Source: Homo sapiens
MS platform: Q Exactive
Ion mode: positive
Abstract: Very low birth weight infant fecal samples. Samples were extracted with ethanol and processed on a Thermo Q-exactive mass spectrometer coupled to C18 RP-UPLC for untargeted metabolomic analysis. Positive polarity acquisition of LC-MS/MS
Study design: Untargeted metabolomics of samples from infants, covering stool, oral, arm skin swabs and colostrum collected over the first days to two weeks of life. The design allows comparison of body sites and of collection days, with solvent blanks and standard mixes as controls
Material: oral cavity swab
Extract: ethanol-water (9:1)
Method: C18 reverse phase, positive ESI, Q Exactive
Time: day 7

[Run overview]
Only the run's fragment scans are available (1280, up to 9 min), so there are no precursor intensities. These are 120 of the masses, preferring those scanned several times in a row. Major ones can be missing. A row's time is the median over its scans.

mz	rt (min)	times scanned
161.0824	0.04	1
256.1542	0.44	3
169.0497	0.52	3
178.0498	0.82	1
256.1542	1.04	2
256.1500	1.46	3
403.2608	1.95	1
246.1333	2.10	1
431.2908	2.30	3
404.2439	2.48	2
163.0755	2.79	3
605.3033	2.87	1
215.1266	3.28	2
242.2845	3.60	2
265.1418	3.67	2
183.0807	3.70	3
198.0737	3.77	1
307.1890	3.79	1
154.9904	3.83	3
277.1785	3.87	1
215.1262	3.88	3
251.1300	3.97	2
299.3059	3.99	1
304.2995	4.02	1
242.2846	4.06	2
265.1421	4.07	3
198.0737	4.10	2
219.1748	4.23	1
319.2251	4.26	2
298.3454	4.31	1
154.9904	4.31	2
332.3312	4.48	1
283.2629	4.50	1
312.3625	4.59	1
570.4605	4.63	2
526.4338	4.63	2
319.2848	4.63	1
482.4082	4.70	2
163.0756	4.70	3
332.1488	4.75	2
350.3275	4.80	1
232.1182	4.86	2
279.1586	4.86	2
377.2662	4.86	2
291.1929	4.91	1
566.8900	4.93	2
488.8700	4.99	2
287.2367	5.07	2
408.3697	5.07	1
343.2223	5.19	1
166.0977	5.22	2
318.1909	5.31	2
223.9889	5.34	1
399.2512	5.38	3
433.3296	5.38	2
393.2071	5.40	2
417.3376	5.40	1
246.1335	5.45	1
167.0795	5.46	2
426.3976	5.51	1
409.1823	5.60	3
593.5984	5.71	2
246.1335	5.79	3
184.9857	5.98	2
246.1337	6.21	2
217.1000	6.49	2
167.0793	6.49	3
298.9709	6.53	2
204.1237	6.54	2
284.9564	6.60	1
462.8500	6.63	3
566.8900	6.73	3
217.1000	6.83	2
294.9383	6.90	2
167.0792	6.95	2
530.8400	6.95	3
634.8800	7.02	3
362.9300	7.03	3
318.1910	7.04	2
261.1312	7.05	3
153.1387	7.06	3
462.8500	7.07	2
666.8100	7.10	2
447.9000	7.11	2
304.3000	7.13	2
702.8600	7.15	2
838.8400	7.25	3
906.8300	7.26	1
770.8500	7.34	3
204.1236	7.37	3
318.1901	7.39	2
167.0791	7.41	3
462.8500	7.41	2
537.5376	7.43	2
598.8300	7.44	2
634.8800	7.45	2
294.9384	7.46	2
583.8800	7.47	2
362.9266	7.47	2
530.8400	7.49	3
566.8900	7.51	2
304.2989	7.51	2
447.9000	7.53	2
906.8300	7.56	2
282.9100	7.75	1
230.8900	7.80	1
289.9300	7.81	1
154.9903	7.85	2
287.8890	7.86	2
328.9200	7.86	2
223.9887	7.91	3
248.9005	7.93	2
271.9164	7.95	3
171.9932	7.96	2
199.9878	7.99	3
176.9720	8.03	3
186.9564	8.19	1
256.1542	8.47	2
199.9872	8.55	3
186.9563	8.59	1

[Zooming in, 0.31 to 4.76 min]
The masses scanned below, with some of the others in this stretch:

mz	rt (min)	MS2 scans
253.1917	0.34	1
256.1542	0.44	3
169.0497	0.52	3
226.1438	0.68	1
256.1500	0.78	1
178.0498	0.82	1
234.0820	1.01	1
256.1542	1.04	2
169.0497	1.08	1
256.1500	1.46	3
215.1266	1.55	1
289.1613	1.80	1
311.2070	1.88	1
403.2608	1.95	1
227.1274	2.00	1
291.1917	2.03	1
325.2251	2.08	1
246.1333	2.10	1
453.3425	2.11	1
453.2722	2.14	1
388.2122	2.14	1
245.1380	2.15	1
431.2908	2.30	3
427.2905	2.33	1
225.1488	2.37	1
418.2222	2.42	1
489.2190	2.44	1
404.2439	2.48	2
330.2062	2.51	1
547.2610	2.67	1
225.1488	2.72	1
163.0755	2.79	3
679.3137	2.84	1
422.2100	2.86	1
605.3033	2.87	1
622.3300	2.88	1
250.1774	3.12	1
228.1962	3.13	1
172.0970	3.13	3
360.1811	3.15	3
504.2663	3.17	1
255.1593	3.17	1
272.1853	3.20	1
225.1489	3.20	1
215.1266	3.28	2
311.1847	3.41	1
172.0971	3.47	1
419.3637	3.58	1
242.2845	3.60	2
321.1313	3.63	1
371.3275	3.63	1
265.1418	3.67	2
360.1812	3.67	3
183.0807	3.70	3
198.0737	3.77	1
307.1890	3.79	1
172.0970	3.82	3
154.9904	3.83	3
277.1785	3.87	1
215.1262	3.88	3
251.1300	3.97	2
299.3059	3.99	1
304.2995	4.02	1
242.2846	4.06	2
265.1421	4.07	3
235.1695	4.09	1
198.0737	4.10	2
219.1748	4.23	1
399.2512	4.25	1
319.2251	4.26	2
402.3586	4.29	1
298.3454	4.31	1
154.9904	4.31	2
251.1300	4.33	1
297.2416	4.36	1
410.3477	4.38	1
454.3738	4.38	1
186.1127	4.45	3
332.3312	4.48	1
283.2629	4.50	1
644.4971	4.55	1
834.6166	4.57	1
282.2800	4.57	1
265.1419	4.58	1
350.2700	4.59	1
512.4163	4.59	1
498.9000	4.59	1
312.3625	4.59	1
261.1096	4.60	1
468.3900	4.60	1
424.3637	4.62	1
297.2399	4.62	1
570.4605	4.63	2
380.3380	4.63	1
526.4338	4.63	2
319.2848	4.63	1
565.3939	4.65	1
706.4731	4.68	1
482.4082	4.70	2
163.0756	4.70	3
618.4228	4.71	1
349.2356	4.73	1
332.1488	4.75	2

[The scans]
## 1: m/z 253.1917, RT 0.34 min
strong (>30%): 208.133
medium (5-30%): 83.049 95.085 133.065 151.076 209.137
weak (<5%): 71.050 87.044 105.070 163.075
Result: Ion C14H25N2O2+, likely [M+H]+ of C14H24N2O2; structure open. (p = 0.94).
Assigned peaks:
- 83.049 C5H7O+
- 95.085 C7H11+
- 133.065 C9H9O+
- 151.076 C9H11O2+
- 208.133 C12H18NO2+

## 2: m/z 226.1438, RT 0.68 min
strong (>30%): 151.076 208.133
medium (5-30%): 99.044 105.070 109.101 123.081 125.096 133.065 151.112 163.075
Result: Ion C12H20NO3+, likely [M+H]+ of C12H19NO3; structure open. (p = 0.92).
Assigned peaks:
- 99.044 C5H7O2+
- 105.070 C8H9+
- 109.101 C8H13+
- 123.081 C8H11O+
- 125.096 C8H13O+
- 133.065 C9H9O+
- 151.076 C9H11O2+
- 151.112 C10H15O+
- 163.075 C10H11O2+
- 208.133 C12H18NO2+

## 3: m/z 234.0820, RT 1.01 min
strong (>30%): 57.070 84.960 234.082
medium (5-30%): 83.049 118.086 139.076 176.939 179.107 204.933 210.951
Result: Tentative composition C11H14NaO4+. The selected precursor is its M+1 isotope peak.

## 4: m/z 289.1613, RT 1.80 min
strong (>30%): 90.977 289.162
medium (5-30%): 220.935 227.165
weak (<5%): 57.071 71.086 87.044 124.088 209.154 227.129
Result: Tentative composition C12H26NaO6+. This ion alone may not settle the call.

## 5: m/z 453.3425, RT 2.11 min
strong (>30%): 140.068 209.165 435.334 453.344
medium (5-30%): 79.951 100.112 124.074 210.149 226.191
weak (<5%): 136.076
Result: Composition C24H45N4O4+; not identified further. (p = 1.00). Class: Lactams.
Assigned peaks:
- 100.112 C6H14N+
- 124.074 C5H8N4+•
- 136.076 C8H10NO+
- 140.068 C5H8N4O+•
- 209.165 C12H21N2O+
- 210.149 C12H20NO2+
- 226.191 C12H24N3O+
- 435.334 C24H43N4O3+
- 453.344 C24H45N4O4+ (precursor)

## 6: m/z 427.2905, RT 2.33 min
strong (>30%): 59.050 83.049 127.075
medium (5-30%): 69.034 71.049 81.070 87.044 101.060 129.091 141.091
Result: Ion C20H43O9+, likely [M+H]+ of C20H42O9; structure open. (p = 0.98). Class: Organooxygen compounds.
Assigned peaks:
- 59.050 C3H7O+
- 69.034 C4H5O+
- 71.049 C4H7O+
- 81.070 C6H9+
- 83.049 C5H7O+
- 87.044 C4H7O2+
- 101.060 C5H9O2+
- 127.075 C7H11O2+
- 129.091 C7H13O2+
- 141.091 C8H13O2+
Candidates for C20H42O9 [M+H]+, with the chance of each:
- CC(O)COCC(COCC(C)O)(COCC(C)O)COCC(C)OCC(C)O, p=0.11
- CC(O)COCC(CO)(COCC(C)OCC(C)O)COCC(C)OCC(C)O, p=0.07
- none of these, p=0.82

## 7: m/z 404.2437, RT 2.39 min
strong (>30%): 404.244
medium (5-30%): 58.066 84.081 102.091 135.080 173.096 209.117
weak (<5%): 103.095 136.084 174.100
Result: Ion C23H34NO5+, likely [M+H]+ of C23H33NO5; structure open. (p = 1.00). Class: Benzene and substituted derivatives.
Assigned peaks:
- 58.066 C3H8N+
- 84.081 C5H10N+
- 102.091 C5H12NO+
- 135.080 C9H11O+
- 173.096 C12H13O+
- 209.117 C12H17O3+
- 404.244 C23H34NO5+ (precursor)
Candidates for C23H33NO5 [M+H]+, with the chance of each:
- CN(C)CC(O)COc1ccc(C(C)(C)c2ccc(OCC(O)CO)cc2)cc1 (in silico), p=0.17
- CCNCC(O)COc1ccc(C(C)(C)c2ccc(OCC(O)CO)cc2)cc1 (in silico), p=0.06
- none of these, p=0.77

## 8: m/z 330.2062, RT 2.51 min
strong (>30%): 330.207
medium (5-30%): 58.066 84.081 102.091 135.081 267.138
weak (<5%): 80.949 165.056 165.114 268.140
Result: Ion C20H28NO3+, likely [M+H]+ of C20H27NO3; structure open. (p = 0.98). Class: Benzene and substituted derivatives.
Assigned peaks:
- 58.066 C3H8N+
- 84.081 C5H10N+
- 102.091 C5H12NO+
- 135.081 C9H11O+
- 165.056 C9H9O3+
- 267.138 C18H19O2+
- 330.207 C20H28NO3+ (precursor)
Candidates for C20H27NO3 [M+H]+, with the chance of each:
- CN(C)CC(O)COc1ccc(C(C)(C)c2ccc(O)cc2)cc1, p=0.48
- COc1cccc(CCc2ccccc2OCC(O)CN(C)C)c1, p=0.20
- none of these, p=0.32

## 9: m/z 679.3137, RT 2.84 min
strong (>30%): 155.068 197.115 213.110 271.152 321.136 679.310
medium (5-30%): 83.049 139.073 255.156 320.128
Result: Candidate ion formulas, none certain: C33H52NaO11S+, score 0.14. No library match.

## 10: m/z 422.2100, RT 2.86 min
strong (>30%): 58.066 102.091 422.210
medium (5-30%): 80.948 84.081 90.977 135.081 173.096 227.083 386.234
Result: Ion C23H33ClNO4+, likely [M+H]+ of C23H32ClNO4; structure open. (p = 0.94). Class: Benzene and substituted derivatives.
Assigned peaks:
- 58.066 C3H8N+
- 84.081 C5H10N+
- 102.091 C5H12NO+
- 135.081 C9H11O+
- 173.096 C12H13O+
- 227.083 C12H16ClO2+
- 386.234 C23H32NO4+
- 422.210 C23H33ClNO4+ (precursor)
Candidates for C23H32ClNO4 [M+H]+, with the chance of each:
- CN(C)CC(O)COc1ccc(C(C)(C)c2ccc(OCC(O)CCl)cc2)cc1 (in silico), p=0.12
- CCNCC(O)COc1ccc(C(C)(C)c2ccc(OCC(O)CCl)cc2)cc1 (in silico), p=0.07
- none of these, p=0.81

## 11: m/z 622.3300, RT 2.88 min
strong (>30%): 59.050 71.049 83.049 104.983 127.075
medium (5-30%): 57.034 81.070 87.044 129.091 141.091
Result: Fragments with one fitting formula: 87.044 C4H7O2+, 81.070 C6H9+, 59.050 C3H7O+, 57.034 C3H5O+. No formula scored well. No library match.

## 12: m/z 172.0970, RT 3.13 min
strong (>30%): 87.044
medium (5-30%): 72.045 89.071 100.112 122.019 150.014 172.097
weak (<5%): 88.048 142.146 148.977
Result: Composition C8H14NO3+; not identified further. (p = 0.99).
Assigned peaks:
- 72.045 C3H6NO+
- 87.044 C4H7O2+
- 100.112 C6H14N+
- 172.097 C8H14NO3+ (precursor)

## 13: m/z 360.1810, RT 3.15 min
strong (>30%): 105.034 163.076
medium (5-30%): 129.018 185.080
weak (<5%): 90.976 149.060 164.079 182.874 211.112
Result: Ion C20H26NO5+, likely [M+NH4]+ of C20H22O5; structure open. (p = 0.95). Class: Benzene and substituted derivatives.
Assigned peaks:
- 105.034 C7H5O+
- 129.018 C5H5O4+
- 163.076 C10H11O2+
- 185.080 C9H13O4+

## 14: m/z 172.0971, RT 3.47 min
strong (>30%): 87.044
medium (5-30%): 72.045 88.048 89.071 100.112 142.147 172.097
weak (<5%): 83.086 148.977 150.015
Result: Composition C8H14NO3+; not identified further. (p = 0.99).
Assigned peaks:
- 72.045 C3H6NO+
- 87.044 C4H7O2+
- 100.112 C6H14N+
- 172.097 C8H14NO3+ (precursor)

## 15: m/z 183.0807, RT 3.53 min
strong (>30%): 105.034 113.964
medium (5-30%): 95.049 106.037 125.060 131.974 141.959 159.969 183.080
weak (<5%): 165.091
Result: Benzophenone, O=C(c1ccccc1)c1ccccc1; C13H10O, [M+H]+. No standard was run. (p = 0.95). Class: Benzene and substituted derivatives.
Assigned peaks:
- 95.049 C6H7O+
- 105.034 C7H5O+ benzoyl
- 183.080 C13H11O+ (precursor)
Candidates for C13H10O [M+H]+, with the chance of each:
- Benzophenone, O=C(c1ccccc1)c1ccccc1, p=0.95
- none of these, p=0.05

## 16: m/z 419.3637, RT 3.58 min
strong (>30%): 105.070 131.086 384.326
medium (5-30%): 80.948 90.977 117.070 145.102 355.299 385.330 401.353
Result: Composition C26H47N2O2+; not identified further. (p = 0.99).
Assigned peaks:
- 105.070 C8H9+
- 117.070 C9H9+
- 131.086 C10H11+
- 145.102 C11H13+
- 355.299 C25H39O+
- 384.326 C26H42NO+
- 401.353 C26H45N2O+

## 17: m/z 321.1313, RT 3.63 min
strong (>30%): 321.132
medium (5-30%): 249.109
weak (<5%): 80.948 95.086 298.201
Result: Composition C15H22NaO6+; not identified further.

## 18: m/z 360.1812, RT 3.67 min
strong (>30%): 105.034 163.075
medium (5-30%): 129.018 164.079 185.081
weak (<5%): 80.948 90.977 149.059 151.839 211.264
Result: Ion C20H26NO5+, likely [M+NH4]+ of C20H22O5; structure open. (p = 0.94). Class: Benzene and substituted derivatives.
Assigned peaks:
- 105.034 C7H5O+
- 129.018 C5H5O4+
- 163.075 C10H11O2+
- 185.081 C9H13O4+

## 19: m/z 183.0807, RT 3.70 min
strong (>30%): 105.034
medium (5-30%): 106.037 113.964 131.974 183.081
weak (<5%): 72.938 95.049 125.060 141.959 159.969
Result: Benzophenone, O=C(c1ccccc1)c1ccccc1; C13H10O, [M+H]+. No standard was run. (p = 0.95). Class: Benzene and substituted derivatives.
Assigned peaks:
- 95.049 C6H7O+
- 105.034 C7H5O+ benzoyl
- 183.081 C13H11O+ (precursor)
Candidates for C13H10O [M+H]+, with the chance of each:
- Benzophenone, O=C(c1ccccc1)c1ccccc1, p=0.95
- none of these, p=0.05

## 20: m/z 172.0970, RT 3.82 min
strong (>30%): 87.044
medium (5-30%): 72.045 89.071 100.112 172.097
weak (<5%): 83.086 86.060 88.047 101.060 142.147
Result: Composition C8H14NO3+; not identified further. (p = 0.91).
Assigned peaks:
- 72.045 C3H6NO+
- 87.044 C4H7O2+
- 100.112 C6H14N+
- 172.097 C8H14NO3+ (precursor)

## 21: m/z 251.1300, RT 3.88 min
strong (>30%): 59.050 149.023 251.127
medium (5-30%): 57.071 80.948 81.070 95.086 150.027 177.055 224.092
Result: Ion C14H19O4+, likely [M+H]+ of C14H18O4; structure open. (p = 0.93).
Assigned peaks:
- 57.071 C4H9+
- 59.050 C3H7O+
- 81.070 C6H9+
- 95.086 C7H11+
- 149.023 C8H5O3+
- 177.055 C10H9O3+
- 251.127 C14H19O4+ (precursor)
Candidates for C14H18O4 [M+H]+, with the chance of each:
- 2-O-butyl 1-O-ethyl benzene-1,2-dicarboxylate, CCCCOC(=O)c1ccccc1C(=O)OCC, p=0.07
- 1-O-ethyl 2-O-(2-methylpropyl) benzene-1,2-dicarboxylate, CCOC(=O)c1ccccc1C(=O)OCC(C)C, p=0.04
- none of these, p=0.89

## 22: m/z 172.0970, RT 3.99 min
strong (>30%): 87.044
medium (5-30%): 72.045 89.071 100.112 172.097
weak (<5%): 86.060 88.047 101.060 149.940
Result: Composition C8H14NO3+; not identified further. (p = 0.91).
Assigned peaks:
- 72.045 C3H6NO+
- 87.044 C4H7O2+
- 100.112 C6H14N+
- 172.097 C8H14NO3+ (precursor)

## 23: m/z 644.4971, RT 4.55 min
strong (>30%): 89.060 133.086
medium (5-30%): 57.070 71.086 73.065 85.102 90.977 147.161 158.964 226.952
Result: [M+NH4]+ of C32H66O11; a weak lead is CCCCCCCCCCCCOCCOCCOCCOCCOCCOCCOCCOCCOCCOCCO or something close to it. (p = 0.61).
Assigned peaks:
- 57.070 C4H9+
- 71.086 C5H11+
- 73.065 C4H9O+
- 85.102 C6H13+
- 89.060 C4H9O2+
- 133.086 C6H13O3+

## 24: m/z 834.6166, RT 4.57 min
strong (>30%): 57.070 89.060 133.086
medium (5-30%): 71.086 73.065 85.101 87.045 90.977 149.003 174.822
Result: Ion C41H88NO15+, likely [M+NH4]+ of C41H84O15; structure open. (p = 0.80). Class: Organooxygen compounds.
Assigned peaks:
- 57.070 C4H9+
- 71.086 C5H11+
- 73.065 C4H9O+
- 85.101 C6H13+
- 87.045 C4H7O2+
- 89.060 C4H9O2+
- 133.086 C6H13O3+
Candidates for C41H84O15 [M+NH4]+, with the chance of each:
- CCCCCCCCCCCCCOCCOCCOCCOCCOCCOCCOCCOCCOCCOCCOCCOCCOCCOCCO, p=0.28
- CC(C)CCCCCCCCCCOCCOCCOCCOCCOCCOCCOCCOCCOCCOCCOCCOCCOCCOCCO, p=0.06
- none of these, p=0.66

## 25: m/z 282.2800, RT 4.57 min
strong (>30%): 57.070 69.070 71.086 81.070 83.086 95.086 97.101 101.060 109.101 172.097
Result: Tentative composition C18H36NO+. (p = 0.79).
Assigned peaks:
- 57.070 C4H9+
- 69.070 C5H9+
- 71.086 C5H11+
- 81.070 C6H9+
- 83.086 C6H11+
- 95.086 C7H11+
- 97.101 C7H13+
- 109.101 C8H13+

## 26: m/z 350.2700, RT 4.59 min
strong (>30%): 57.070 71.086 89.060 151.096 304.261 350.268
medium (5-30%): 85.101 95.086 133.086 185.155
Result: Fragments with one fitting formula: 95.086 C7H11+, 89.060 C4H9O2+, 85.101 C6H13+, 71.086 C5H11+, 57.070 C4H9+. No formula scored well. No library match.

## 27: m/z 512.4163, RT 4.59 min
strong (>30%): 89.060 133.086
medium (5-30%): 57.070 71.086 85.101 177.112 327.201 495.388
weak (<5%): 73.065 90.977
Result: [M+NH4]+ of C26H54O8; a weak lead is Dodecylheptaglycol, CCCCCCCCCCCCOCCOCCOCCOCCOCCOCCOCCO or something close to it. (p = 0.53). Class: Organooxygen compounds.
Assigned peaks:
- 57.070 C4H9+
- 71.086 C5H11+
- 85.101 C6H13+
- 89.060 C4H9O2+
- 133.086 C6H13O3+
- 177.112 C8H17O4+
- 327.201 C14H31O8+
- 495.388 C26H55O8+

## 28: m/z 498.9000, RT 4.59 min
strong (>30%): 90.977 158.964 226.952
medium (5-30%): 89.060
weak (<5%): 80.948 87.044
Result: Likely salt cluster ion. (p = 0.96)

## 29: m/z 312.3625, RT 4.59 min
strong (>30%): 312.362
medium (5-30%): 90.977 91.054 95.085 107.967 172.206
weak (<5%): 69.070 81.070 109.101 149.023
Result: Tentative composition C21H46N+.

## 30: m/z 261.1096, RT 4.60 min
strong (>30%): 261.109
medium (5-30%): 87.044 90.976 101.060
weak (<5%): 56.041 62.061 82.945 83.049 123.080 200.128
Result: Ion C13H18NaO4+, likely [M+Na]+ of C13H18O4; structure open. This ion alone may not settle the call. (p = 0.90).
Assigned peaks:
- 83.049 C5H7O+
- 87.044 C4H7O2+
- 101.060 C5H9O2+
- 123.080 C8H11O+
- 261.109 C13H18NaO4+ (precursor)

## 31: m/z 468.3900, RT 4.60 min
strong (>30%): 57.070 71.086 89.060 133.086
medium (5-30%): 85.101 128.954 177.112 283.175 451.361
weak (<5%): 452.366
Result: [M+NH4]+ of C24H50O7; a weak lead is Hexaethylene glycol monododecyl ether, CCCCCCCCCCCCOCCOCCOCCOCCOCCOCCO or something close to it. (p = 0.56). Class: Organooxygen compounds.
Assigned peaks:
- 57.070 C4H9+
- 71.086 C5H11+
- 85.101 C6H13+
- 283.175 C12H27O7+
- 451.361 C24H51O7+

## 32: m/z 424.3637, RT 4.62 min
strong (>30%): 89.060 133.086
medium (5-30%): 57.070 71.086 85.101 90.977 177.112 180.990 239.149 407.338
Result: [M+NH4]+ of C22H46O6; a weak lead is Laureth-5, CCCCCCCCCCCCOCCOCCOCCOCCOCCO or something close to it. (p = 0.67). Class: Organooxygen compounds.
Assigned peaks:
- 57.070 C4H9+
- 71.086 C5H11+
- 85.101 C6H13+
- 239.149 C10H23O6+
- 407.338 C22H47O6+

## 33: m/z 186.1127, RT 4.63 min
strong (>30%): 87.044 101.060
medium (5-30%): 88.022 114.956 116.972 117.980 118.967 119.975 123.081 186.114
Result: Tentative composition C9H16NO3+. (p = 0.63).
Assigned peaks:
- 87.044 C4H7O2+
- 101.060 C5H9O2+
- 123.081 C8H11O+
- 186.114 C9H16NO3+ (precursor)

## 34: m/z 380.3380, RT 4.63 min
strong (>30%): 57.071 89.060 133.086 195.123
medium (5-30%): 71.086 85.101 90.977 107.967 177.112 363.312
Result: [M+NH4]+ of C20H42O5; probably 3,6,9,12-Tetraoxatetracosan-1-ol, CCCCCCCCCCCCOCCOCCOCCOCCO or a near isomer. (p = 0.78).
Assigned peaks:
- 57.071 C4H9+
- 71.086 C5H11+
- 85.101 C6H13+
- 195.123 C8H19O5+
- 363.312 C20H43O5+

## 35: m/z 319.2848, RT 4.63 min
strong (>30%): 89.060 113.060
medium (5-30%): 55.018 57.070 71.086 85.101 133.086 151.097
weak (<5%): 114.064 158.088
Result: [M+H]+ of C18H38O4; a weak lead is Triethylene Glycol Monododecyl Ether, CCCCCCCCCCCCOCCOCCOCCO or something close to it. (p = 0.59). Class: Organooxygen compounds.
Assigned peaks:
- 55.018 C3H3O+
- 57.070 C4H9+
- 71.086 C5H11+
- 85.101 C6H13+
- 113.060 C6H9O2+
- 151.097 C6H15O4+

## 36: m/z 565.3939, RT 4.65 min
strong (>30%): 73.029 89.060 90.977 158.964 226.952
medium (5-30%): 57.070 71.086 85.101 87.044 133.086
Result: Fragments with one fitting formula: 89.060 C4H9O2+, 87.044 C4H7O2+, 85.101 C6H13+, 73.029 C3H5O2+, 71.086 C5H11+, 57.070 C4H9+. No formula scored well. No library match.

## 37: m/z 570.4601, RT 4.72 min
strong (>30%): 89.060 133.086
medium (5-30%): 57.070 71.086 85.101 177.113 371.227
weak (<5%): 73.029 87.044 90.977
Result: [M+NH4]+ of C29H60O9; a weak lead is CCCCCCCCCCCCCOCCOCCOCCOCCOCCOCCOCCOCCO or something close to it. (p = 0.55).
Assigned peaks:
- 57.070 C4H9+
- 71.086 C5H11+
- 85.101 C6H13+
- 87.044 C4H7O2+
- 89.060 C4H9O2+
- 133.086 C6H13O3+
- 177.113 C8H17O4+
- 371.227 C16H35O9+

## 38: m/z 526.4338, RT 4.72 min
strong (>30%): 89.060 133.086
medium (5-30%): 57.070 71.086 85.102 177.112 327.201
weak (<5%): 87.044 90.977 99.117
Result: [M+NH4]+ of C27H56O8; probably CCCCCCCCCCCCCOCCOCCOCCOCCOCCOCCOCCO or a near isomer. (p = 0.70). Class: Organooxygen compounds.
Assigned peaks:
- 57.070 C4H9+
- 71.086 C5H11+
- 85.102 C6H13+
- 327.201 C14H31O8+

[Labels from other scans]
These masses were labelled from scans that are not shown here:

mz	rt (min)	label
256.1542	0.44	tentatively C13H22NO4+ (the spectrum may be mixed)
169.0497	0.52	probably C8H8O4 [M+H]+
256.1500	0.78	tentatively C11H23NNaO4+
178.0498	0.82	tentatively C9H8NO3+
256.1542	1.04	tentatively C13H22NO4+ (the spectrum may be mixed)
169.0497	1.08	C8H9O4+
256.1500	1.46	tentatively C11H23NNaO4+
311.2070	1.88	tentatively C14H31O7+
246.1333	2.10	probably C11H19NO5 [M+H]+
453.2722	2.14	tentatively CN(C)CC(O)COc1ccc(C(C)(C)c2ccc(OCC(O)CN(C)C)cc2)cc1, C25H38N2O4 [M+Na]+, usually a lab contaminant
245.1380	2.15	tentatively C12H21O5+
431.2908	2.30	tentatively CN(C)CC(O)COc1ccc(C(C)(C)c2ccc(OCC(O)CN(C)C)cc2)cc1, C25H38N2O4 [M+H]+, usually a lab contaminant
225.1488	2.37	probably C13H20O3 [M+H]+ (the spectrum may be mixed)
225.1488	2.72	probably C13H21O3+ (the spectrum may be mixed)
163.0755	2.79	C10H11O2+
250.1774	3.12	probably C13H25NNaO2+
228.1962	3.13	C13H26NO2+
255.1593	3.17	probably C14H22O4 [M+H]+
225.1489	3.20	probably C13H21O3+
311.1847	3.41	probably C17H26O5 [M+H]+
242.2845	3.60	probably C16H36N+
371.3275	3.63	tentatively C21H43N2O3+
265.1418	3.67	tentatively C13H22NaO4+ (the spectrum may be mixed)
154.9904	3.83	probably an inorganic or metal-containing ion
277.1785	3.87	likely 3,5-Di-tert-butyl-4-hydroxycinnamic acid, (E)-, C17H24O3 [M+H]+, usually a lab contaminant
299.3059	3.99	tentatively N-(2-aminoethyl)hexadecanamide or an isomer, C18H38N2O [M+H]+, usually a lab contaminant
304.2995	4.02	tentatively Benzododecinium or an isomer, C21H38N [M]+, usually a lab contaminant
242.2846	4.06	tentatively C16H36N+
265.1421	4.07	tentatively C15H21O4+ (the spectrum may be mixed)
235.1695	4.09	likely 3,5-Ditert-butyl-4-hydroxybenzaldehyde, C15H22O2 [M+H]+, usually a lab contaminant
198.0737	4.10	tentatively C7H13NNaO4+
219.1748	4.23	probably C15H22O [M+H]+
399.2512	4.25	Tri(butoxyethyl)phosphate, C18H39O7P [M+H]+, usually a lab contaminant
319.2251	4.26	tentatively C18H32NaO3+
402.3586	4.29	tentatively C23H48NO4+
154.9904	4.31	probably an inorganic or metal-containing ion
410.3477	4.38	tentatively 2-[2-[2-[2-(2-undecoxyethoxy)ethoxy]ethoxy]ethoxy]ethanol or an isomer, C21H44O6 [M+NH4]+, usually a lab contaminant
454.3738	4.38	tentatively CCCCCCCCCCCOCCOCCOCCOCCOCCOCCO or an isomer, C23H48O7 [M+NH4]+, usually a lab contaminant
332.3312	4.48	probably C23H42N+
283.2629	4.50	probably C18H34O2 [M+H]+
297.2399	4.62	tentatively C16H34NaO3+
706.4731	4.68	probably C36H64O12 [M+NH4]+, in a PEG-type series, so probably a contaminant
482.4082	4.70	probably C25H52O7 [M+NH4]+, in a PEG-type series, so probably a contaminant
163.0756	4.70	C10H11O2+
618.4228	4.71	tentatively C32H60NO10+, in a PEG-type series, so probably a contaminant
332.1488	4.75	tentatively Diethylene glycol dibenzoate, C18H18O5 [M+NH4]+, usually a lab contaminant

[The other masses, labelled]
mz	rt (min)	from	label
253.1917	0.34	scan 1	probably C14H24N2O2 [M+H]+
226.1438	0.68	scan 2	probably C12H19NO3 [M+H]+
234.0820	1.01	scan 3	perhaps an isotope peak of C11H14NaO4+
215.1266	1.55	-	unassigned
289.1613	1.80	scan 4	tentatively C12H26NaO6+
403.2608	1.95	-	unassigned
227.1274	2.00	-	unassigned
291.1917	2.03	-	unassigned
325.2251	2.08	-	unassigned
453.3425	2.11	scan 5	C24H45N4O4+
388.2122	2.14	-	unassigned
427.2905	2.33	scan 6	probably C20H42O9 [M+H]+
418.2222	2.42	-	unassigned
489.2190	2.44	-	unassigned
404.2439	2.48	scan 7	probably C23H33NO5 [M+H]+
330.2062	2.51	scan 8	probably C20H27NO3 [M+H]+
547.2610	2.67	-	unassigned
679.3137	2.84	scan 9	unassigned
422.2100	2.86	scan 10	probably C23H32ClNO4 [M+H]+
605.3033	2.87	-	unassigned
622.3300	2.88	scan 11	unassigned
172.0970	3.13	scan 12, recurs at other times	C8H14NO3+ (perhaps background, or a peak's tail)
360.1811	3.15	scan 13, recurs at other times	probably C20H22O5 [M+NH4]+ (perhaps background, or a peak's tail)
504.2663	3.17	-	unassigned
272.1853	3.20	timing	probably [M+NH4]+ of the molecule that gives 255.1593 (C14H22O4)
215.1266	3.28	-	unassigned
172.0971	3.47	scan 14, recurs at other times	C8H14NO3+ (perhaps background, or a peak's tail)
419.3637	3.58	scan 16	C26H47N2O2+
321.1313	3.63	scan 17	probably C15H22NaO6+
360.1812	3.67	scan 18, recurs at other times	probably C20H22O5 [M+NH4]+ (perhaps background, or a peak's tail)
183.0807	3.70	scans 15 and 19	Benzophenone, C13H10O [M+H]+, usually a lab contaminant
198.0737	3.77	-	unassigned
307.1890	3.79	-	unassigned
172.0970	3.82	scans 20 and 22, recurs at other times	C8H14NO3+ (perhaps background, or a peak's tail)
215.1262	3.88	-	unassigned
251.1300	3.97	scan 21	probably C14H18O4 [M+H]+
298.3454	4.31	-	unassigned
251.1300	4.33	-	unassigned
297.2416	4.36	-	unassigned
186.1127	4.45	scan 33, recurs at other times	tentatively C9H16NO3+ (perhaps background, or a peak's tail)
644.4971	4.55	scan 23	tentatively CCCCCCCCCCCCOCCOCCOCCOCCOCCOCCOCCOCCOCCOCCO or an isomer, C32H66O11 [M+NH4]+, usually a lab contaminant
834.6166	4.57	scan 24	probably C41H84O15 [M+NH4]+
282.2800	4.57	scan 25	tentatively C18H36NO+
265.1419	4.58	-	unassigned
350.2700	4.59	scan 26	unassigned
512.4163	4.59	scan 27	tentatively Dodecylheptaglycol or an isomer, C26H54O8 [M+NH4]+, usually a lab contaminant
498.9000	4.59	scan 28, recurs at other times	probably a salt cluster ion (perhaps background, or a peak's tail)
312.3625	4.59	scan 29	tentatively C21H46N+
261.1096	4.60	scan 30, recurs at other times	probably C13H18O4 [M+Na]+ (perhaps background, or a peak's tail)
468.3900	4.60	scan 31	tentatively Hexaethylene glycol monododecyl ether or an isomer, C24H50O7 [M+NH4]+, usually a lab contaminant
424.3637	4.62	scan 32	tentatively Laureth-5 or an isomer, C22H46O6 [M+NH4]+, usually a lab contaminant
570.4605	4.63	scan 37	tentatively CCCCCCCCCCCCCOCCOCCOCCOCCOCCOCCOCCOCCO or an isomer, C29H60O9 [M+NH4]+, usually a lab contaminant
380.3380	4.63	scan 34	likely 3,6,9,12-Tetraoxatetracosan-1-ol or an isomer, C20H42O5 [M+NH4]+, usually a lab contaminant
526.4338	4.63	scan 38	likely CCCCCCCCCCCCCOCCOCCOCCOCCOCCOCCOCCO or an isomer, C27H56O8 [M+NH4]+, usually a lab contaminant
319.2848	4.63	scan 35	tentatively Triethylene Glycol Monododecyl Ether or an isomer, C18H38O4 [M+H]+, usually a lab contaminant
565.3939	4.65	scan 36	unassigned
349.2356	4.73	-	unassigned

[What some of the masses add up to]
- At 3.17 min, 2 masses probably come from one molecule, C14H22O4: 255.1593 [M+H]+ and 272.1853 [M+NH4]+.